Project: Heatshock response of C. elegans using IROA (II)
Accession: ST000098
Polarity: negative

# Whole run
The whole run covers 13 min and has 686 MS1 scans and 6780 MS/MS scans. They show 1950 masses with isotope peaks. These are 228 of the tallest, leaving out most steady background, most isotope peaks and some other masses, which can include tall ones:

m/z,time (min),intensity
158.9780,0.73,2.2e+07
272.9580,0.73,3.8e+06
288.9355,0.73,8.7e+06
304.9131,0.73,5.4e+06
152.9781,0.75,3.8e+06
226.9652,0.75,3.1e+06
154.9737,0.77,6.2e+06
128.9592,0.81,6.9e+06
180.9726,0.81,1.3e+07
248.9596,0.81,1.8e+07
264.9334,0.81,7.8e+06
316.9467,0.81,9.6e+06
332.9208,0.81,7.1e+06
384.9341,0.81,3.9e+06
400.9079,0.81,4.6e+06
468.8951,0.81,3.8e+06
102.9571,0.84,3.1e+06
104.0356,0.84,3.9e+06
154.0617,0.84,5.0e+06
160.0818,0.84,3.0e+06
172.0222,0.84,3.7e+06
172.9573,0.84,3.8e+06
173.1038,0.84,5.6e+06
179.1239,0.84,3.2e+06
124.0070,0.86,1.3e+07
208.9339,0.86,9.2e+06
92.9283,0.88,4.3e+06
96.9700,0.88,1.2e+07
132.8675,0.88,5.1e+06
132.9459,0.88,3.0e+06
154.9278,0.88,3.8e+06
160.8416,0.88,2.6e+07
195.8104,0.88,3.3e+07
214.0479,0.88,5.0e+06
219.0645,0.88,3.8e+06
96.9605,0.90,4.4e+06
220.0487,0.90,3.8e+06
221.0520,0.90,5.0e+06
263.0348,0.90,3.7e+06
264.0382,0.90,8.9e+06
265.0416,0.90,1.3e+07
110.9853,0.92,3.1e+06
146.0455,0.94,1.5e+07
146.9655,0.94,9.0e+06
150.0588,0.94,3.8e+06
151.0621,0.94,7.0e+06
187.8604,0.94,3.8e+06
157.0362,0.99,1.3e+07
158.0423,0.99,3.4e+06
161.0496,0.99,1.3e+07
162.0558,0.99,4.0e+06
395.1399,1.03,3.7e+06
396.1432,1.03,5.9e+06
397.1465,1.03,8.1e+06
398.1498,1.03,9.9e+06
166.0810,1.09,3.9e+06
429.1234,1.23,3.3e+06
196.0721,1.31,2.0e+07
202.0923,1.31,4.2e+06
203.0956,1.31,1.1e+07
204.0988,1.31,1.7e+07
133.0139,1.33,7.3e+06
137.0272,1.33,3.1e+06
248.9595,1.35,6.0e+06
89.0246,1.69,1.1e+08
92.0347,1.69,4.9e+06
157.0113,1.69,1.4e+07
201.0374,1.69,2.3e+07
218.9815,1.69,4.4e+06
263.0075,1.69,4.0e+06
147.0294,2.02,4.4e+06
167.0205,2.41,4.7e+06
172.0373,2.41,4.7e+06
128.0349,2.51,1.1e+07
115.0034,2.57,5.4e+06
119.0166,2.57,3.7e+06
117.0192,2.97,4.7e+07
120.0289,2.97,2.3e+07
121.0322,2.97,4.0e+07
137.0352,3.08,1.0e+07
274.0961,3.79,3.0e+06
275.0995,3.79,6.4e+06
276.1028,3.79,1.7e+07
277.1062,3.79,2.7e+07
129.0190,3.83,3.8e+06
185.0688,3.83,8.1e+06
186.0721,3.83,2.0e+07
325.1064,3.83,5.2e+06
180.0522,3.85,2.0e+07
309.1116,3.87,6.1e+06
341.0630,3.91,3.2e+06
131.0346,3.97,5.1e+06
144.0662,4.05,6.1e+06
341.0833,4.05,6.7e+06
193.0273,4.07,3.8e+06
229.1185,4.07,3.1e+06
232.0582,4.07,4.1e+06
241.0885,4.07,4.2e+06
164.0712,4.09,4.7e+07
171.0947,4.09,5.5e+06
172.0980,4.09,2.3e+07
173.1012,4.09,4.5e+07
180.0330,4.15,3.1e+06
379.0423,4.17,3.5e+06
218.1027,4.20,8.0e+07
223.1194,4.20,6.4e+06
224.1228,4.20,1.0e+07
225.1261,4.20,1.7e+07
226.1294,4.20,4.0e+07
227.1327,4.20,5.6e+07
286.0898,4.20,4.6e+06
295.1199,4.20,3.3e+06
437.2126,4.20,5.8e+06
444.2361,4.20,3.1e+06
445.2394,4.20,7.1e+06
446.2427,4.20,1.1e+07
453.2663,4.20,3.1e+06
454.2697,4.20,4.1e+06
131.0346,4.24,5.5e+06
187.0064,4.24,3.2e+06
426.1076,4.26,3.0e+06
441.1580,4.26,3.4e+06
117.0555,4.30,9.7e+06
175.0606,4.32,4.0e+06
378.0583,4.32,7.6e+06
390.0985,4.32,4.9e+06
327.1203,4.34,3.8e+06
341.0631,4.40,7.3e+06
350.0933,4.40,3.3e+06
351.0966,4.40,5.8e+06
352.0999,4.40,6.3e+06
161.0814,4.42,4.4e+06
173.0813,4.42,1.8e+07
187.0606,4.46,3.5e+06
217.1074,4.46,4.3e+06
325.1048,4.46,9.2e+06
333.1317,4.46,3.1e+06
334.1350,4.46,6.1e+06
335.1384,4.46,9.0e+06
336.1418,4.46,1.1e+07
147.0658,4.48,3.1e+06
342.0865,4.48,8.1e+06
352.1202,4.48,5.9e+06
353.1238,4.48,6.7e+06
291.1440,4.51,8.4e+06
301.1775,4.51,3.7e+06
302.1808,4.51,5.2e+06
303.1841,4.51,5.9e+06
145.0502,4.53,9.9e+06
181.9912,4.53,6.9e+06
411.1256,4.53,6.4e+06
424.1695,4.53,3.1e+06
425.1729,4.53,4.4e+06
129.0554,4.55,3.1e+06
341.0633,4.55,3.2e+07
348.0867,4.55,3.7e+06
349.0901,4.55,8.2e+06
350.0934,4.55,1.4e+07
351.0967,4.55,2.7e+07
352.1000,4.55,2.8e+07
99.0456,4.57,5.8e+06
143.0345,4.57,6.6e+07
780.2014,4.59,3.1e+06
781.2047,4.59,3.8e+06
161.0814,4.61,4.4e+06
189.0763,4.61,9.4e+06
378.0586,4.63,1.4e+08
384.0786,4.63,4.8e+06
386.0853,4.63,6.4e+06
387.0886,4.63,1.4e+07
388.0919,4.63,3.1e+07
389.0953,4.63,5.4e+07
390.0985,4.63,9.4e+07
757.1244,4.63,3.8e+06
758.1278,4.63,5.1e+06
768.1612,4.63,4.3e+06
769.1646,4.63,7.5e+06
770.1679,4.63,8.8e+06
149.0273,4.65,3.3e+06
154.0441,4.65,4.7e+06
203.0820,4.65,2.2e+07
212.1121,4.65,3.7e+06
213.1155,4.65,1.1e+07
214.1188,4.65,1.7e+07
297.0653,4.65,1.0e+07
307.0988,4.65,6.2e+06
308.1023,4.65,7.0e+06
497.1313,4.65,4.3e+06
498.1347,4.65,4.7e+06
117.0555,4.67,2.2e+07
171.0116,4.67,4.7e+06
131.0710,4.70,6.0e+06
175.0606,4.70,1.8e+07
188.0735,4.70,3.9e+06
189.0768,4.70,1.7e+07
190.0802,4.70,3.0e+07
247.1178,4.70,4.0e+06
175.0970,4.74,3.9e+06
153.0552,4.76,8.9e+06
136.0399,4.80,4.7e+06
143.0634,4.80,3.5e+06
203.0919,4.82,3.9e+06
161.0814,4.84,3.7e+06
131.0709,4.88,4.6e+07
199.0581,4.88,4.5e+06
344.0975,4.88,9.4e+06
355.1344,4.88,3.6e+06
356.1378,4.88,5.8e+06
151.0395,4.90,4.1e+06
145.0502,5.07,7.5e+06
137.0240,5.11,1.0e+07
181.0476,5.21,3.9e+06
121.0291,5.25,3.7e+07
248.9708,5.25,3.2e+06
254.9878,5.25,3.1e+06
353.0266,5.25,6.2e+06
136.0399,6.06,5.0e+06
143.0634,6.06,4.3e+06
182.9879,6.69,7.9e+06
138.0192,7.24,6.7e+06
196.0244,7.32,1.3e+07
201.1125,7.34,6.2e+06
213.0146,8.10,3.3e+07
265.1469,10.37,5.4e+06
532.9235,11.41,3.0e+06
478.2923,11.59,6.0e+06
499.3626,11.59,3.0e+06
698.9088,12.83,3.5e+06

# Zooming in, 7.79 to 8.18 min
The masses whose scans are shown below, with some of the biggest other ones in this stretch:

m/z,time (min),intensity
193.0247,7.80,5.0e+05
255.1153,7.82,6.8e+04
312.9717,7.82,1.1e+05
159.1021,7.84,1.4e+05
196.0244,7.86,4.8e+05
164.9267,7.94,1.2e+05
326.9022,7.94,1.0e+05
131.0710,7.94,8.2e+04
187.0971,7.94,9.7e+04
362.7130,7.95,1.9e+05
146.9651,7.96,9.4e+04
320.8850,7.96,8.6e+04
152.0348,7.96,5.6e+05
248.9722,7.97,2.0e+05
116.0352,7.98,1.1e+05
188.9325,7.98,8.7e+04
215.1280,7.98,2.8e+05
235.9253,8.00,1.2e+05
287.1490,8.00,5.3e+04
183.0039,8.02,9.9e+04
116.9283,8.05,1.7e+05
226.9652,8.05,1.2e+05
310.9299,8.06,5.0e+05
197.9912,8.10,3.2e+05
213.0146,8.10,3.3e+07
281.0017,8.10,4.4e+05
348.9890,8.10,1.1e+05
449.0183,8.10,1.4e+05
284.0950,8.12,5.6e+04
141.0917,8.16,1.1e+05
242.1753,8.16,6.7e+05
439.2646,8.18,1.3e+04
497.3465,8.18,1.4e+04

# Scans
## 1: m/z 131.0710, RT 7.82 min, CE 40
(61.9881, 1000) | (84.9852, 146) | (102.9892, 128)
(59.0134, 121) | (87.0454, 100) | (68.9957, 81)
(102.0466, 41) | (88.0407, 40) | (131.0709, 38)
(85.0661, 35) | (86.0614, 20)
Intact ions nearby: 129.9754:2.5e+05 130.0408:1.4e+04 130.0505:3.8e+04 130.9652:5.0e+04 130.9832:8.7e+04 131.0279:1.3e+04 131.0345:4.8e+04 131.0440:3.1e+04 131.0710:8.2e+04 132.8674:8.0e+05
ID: Fragments: 87.0454 C4H7O2-, 59.0134 C2H3O2-. Composition C6H11O3-; not identified further. Much of the strong signal is not assigned to this ion. The spectrum may be mixed.

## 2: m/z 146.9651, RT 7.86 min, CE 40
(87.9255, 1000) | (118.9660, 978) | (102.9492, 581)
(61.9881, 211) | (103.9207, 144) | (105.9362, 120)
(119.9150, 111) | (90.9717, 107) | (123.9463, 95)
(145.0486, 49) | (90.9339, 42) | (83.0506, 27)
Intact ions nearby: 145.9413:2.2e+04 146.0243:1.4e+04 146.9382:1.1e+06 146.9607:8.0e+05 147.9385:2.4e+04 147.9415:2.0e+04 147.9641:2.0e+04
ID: Reads as inorganic or metal-containing ion. The spectrum may be mixed.

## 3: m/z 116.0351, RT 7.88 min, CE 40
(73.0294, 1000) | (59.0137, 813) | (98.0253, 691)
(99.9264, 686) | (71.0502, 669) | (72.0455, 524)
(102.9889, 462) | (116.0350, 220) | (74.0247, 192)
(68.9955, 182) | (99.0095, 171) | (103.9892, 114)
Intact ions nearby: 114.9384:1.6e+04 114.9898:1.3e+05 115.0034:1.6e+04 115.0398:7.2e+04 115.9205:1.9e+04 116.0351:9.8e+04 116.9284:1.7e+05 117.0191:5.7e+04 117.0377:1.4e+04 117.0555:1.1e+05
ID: Assigned product ions: 73.0294 C3H5O2-, 59.0137 C2H3O2-. Composition C4H6NO3-; not identified further.

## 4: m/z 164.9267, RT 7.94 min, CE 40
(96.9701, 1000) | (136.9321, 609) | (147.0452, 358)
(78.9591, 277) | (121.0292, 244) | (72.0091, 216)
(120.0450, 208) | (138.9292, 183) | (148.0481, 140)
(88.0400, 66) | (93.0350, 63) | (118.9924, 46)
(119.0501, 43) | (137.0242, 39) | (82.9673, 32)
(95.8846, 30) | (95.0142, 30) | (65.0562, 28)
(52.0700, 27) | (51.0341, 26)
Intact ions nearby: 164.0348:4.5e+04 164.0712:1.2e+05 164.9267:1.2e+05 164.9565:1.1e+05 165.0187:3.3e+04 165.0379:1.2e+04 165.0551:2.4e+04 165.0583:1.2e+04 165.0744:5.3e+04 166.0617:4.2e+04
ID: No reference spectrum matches. No formula scored well. Losses from the precursor: CO to 136.9321. The spectrum may be mixed.

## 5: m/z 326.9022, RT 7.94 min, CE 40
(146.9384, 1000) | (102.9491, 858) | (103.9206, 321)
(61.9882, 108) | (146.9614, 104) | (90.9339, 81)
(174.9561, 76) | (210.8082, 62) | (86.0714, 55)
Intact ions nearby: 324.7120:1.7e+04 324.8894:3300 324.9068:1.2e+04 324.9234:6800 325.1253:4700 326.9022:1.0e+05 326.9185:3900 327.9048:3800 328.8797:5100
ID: Reads as inorganic or metal-containing ion.

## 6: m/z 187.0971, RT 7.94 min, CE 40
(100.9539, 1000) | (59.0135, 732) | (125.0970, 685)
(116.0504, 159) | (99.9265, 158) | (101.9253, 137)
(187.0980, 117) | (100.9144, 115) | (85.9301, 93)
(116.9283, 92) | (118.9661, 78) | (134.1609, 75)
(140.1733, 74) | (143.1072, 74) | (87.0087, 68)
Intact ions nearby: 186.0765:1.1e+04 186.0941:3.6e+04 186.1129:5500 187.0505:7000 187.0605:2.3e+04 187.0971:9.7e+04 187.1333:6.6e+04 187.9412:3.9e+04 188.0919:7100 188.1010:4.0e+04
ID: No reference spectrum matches. No formula scored well. The spectrum may be mixed.

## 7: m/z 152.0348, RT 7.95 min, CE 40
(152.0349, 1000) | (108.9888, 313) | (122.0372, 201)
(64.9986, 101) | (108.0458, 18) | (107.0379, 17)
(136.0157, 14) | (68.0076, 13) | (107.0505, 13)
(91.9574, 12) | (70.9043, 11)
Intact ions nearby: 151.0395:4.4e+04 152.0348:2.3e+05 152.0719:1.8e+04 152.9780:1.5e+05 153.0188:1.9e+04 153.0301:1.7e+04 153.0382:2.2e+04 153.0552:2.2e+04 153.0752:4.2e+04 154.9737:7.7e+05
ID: Likely formula C7H7NO3 ([M-H]-, ion C7H6NO3-).

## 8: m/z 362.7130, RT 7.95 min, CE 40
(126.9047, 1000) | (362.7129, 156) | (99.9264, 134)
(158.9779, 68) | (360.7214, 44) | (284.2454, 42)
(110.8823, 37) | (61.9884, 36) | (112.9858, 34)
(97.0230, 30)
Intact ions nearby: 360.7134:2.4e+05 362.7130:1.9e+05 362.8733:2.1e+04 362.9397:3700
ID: Reads as inorganic or metal-containing ion.

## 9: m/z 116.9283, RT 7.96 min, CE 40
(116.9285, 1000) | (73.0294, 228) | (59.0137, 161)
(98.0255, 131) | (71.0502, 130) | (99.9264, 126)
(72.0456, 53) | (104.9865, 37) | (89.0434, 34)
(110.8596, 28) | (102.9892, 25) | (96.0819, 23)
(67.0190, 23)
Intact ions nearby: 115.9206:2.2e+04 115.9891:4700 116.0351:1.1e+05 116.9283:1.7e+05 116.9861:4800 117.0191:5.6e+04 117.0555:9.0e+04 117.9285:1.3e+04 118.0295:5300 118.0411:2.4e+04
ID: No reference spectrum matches. No formula scored well.

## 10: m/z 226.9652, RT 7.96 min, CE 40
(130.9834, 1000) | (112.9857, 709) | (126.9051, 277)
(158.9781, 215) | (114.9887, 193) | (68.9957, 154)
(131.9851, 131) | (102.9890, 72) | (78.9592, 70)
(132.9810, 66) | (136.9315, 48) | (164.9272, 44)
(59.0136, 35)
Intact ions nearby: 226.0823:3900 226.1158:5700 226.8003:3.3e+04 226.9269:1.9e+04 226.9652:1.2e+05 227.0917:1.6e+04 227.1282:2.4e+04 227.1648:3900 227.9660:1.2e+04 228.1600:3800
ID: Reads as inorganic or metal-containing ion.

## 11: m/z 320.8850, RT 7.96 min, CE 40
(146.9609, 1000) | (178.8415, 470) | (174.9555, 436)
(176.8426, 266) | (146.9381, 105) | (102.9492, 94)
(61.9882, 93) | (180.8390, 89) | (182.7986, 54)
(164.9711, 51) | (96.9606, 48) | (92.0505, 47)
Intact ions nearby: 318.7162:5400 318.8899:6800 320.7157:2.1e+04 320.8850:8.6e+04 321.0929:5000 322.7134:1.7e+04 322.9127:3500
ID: Reads as inorganic or metal-containing ion.

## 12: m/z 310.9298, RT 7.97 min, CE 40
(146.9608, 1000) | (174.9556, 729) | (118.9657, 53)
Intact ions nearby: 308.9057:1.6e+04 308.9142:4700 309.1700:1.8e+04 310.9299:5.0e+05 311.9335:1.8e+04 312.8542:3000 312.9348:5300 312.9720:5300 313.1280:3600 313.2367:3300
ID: Reads as inorganic or metal-containing ion.

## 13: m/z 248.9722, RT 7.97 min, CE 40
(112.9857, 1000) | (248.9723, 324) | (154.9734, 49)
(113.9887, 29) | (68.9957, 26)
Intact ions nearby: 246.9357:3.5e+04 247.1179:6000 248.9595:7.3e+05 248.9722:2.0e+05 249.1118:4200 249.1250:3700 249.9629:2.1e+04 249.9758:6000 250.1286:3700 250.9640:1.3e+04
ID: Reads as inorganic or metal-containing ion. The spectrum may be mixed.

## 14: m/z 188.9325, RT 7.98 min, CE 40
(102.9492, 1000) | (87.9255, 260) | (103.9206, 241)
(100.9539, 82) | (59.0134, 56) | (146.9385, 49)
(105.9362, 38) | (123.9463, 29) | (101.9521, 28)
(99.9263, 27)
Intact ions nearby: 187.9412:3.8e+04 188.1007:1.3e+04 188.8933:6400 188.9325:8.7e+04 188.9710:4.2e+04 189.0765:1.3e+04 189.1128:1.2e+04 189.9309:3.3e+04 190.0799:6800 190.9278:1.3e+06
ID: Reads as inorganic or metal-containing ion.

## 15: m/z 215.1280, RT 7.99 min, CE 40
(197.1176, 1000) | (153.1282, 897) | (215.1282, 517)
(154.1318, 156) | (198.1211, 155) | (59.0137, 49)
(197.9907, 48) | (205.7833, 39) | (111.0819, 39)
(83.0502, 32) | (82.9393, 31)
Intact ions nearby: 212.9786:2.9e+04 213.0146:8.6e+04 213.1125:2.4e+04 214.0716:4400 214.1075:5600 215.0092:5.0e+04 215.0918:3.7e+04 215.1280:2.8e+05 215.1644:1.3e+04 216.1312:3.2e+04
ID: Fragments: 197.1176 C11H17O3-, 153.1282 C10H17O-, 59.0137 C2H3O2-. [M-H]- of C11H20O4; best candidate, uncertain: Undecanedioic acid, O=C(O)CCCCCCCCCC(=O)O.
Candidates for C11H20O4 [M-H]-, with the chance of each:
  0.59 Undecanedioic acid, O=C(O)CCCCCCCCCC(=O)O
  0.41 none of these

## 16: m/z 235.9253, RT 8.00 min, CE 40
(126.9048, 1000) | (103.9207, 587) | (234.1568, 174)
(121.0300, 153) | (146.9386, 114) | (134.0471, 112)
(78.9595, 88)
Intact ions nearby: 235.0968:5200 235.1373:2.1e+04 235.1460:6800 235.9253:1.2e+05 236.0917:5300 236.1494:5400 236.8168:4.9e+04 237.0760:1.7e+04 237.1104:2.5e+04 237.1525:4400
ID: Reads as inorganic or metal-containing ion.

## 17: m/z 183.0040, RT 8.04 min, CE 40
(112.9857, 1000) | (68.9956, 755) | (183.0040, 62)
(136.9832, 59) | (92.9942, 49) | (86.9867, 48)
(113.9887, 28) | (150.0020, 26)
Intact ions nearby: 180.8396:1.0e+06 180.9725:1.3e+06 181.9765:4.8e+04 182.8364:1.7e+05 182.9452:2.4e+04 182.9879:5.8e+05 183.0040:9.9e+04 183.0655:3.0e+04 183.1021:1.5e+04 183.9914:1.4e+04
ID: Reads as inorganic or metal-containing ion. The spectrum may be mixed.

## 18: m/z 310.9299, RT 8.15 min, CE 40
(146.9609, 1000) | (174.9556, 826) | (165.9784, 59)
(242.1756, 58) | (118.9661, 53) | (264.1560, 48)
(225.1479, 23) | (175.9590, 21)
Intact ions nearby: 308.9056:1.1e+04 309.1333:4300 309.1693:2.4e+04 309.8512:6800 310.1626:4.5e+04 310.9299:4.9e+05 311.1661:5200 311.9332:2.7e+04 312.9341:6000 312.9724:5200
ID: Reads as inorganic or metal-containing ion.

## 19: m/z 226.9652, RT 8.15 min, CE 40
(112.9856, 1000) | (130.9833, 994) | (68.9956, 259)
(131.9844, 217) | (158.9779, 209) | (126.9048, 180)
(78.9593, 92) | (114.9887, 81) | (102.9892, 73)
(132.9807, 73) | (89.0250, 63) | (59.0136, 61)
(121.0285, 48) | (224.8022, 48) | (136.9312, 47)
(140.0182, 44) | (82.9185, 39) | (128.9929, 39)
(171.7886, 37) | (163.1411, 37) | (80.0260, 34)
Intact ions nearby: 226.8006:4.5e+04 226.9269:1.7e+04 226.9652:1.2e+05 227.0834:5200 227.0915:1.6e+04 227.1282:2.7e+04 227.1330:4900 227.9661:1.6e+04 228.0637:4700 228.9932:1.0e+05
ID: Reads as inorganic or metal-containing ion.

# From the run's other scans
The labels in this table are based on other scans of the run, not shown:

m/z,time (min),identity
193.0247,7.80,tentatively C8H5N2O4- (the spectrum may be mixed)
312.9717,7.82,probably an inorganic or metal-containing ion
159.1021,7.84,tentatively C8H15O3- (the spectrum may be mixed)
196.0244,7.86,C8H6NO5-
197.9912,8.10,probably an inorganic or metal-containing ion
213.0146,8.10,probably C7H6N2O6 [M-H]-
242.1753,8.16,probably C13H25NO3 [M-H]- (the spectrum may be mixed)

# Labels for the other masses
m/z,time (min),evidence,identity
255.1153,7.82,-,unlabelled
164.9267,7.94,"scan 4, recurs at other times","unlabelled (perhaps background, or a peak's tail)"
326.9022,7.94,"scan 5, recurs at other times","probably an inorganic or metal-containing ion (perhaps background, or a peak's tail)"
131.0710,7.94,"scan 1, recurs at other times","probably C6H11O3- (the spectrum may be mixed) (perhaps background, or a peak's tail)"
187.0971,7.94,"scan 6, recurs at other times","unlabelled (perhaps background, or a peak's tail)"
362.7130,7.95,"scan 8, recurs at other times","probably an inorganic or metal-containing ion (perhaps background, or a peak's tail)"
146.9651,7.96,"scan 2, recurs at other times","probably an inorganic or metal-containing ion (perhaps background, or a peak's tail)"
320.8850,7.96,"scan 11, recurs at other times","probably an inorganic or metal-containing ion (perhaps background, or a peak's tail)"
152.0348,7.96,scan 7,probably C7H7NO3 [M-H]-
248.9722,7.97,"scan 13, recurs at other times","probably an inorganic or metal-containing ion (perhaps background, or a peak's tail)"
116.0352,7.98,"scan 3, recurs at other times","C4H6NO3- (perhaps background, or a peak's tail)"
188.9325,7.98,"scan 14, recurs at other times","probably an inorganic or metal-containing ion (perhaps background, or a peak's tail)"
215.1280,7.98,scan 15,"tentatively Undecanedioic acid, C11H20O4 [M-H]-"
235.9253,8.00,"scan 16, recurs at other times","probably an inorganic or metal-containing ion (perhaps background, or a peak's tail)"
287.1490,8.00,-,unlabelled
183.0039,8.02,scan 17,probably an inorganic or metal-containing ion
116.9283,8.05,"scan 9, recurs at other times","unlabelled (perhaps background, or a peak's tail)"
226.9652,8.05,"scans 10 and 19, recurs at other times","probably an inorganic or metal-containing ion (perhaps background, or a peak's tail)"
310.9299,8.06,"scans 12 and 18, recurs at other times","probably an inorganic or metal-containing ion (perhaps background, or a peak's tail)"
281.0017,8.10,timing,probably [M-H+HCOONa]- of the molecule that gives 213.0146 (C7H6N2O6)
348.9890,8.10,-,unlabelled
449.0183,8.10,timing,probably [2M+Na-2H]- of the molecule that gives 213.0146 (C7H6N2O6)
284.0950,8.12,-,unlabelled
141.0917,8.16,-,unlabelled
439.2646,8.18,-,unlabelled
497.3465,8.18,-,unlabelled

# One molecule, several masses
- At 8.10 min, 3 masses probably come from one molecule, C7H6N2O6: 213.0146 [M-H]-, 281.0017 [M-H+HCOONa]- and 449.0183 [2M+Na-2H]-.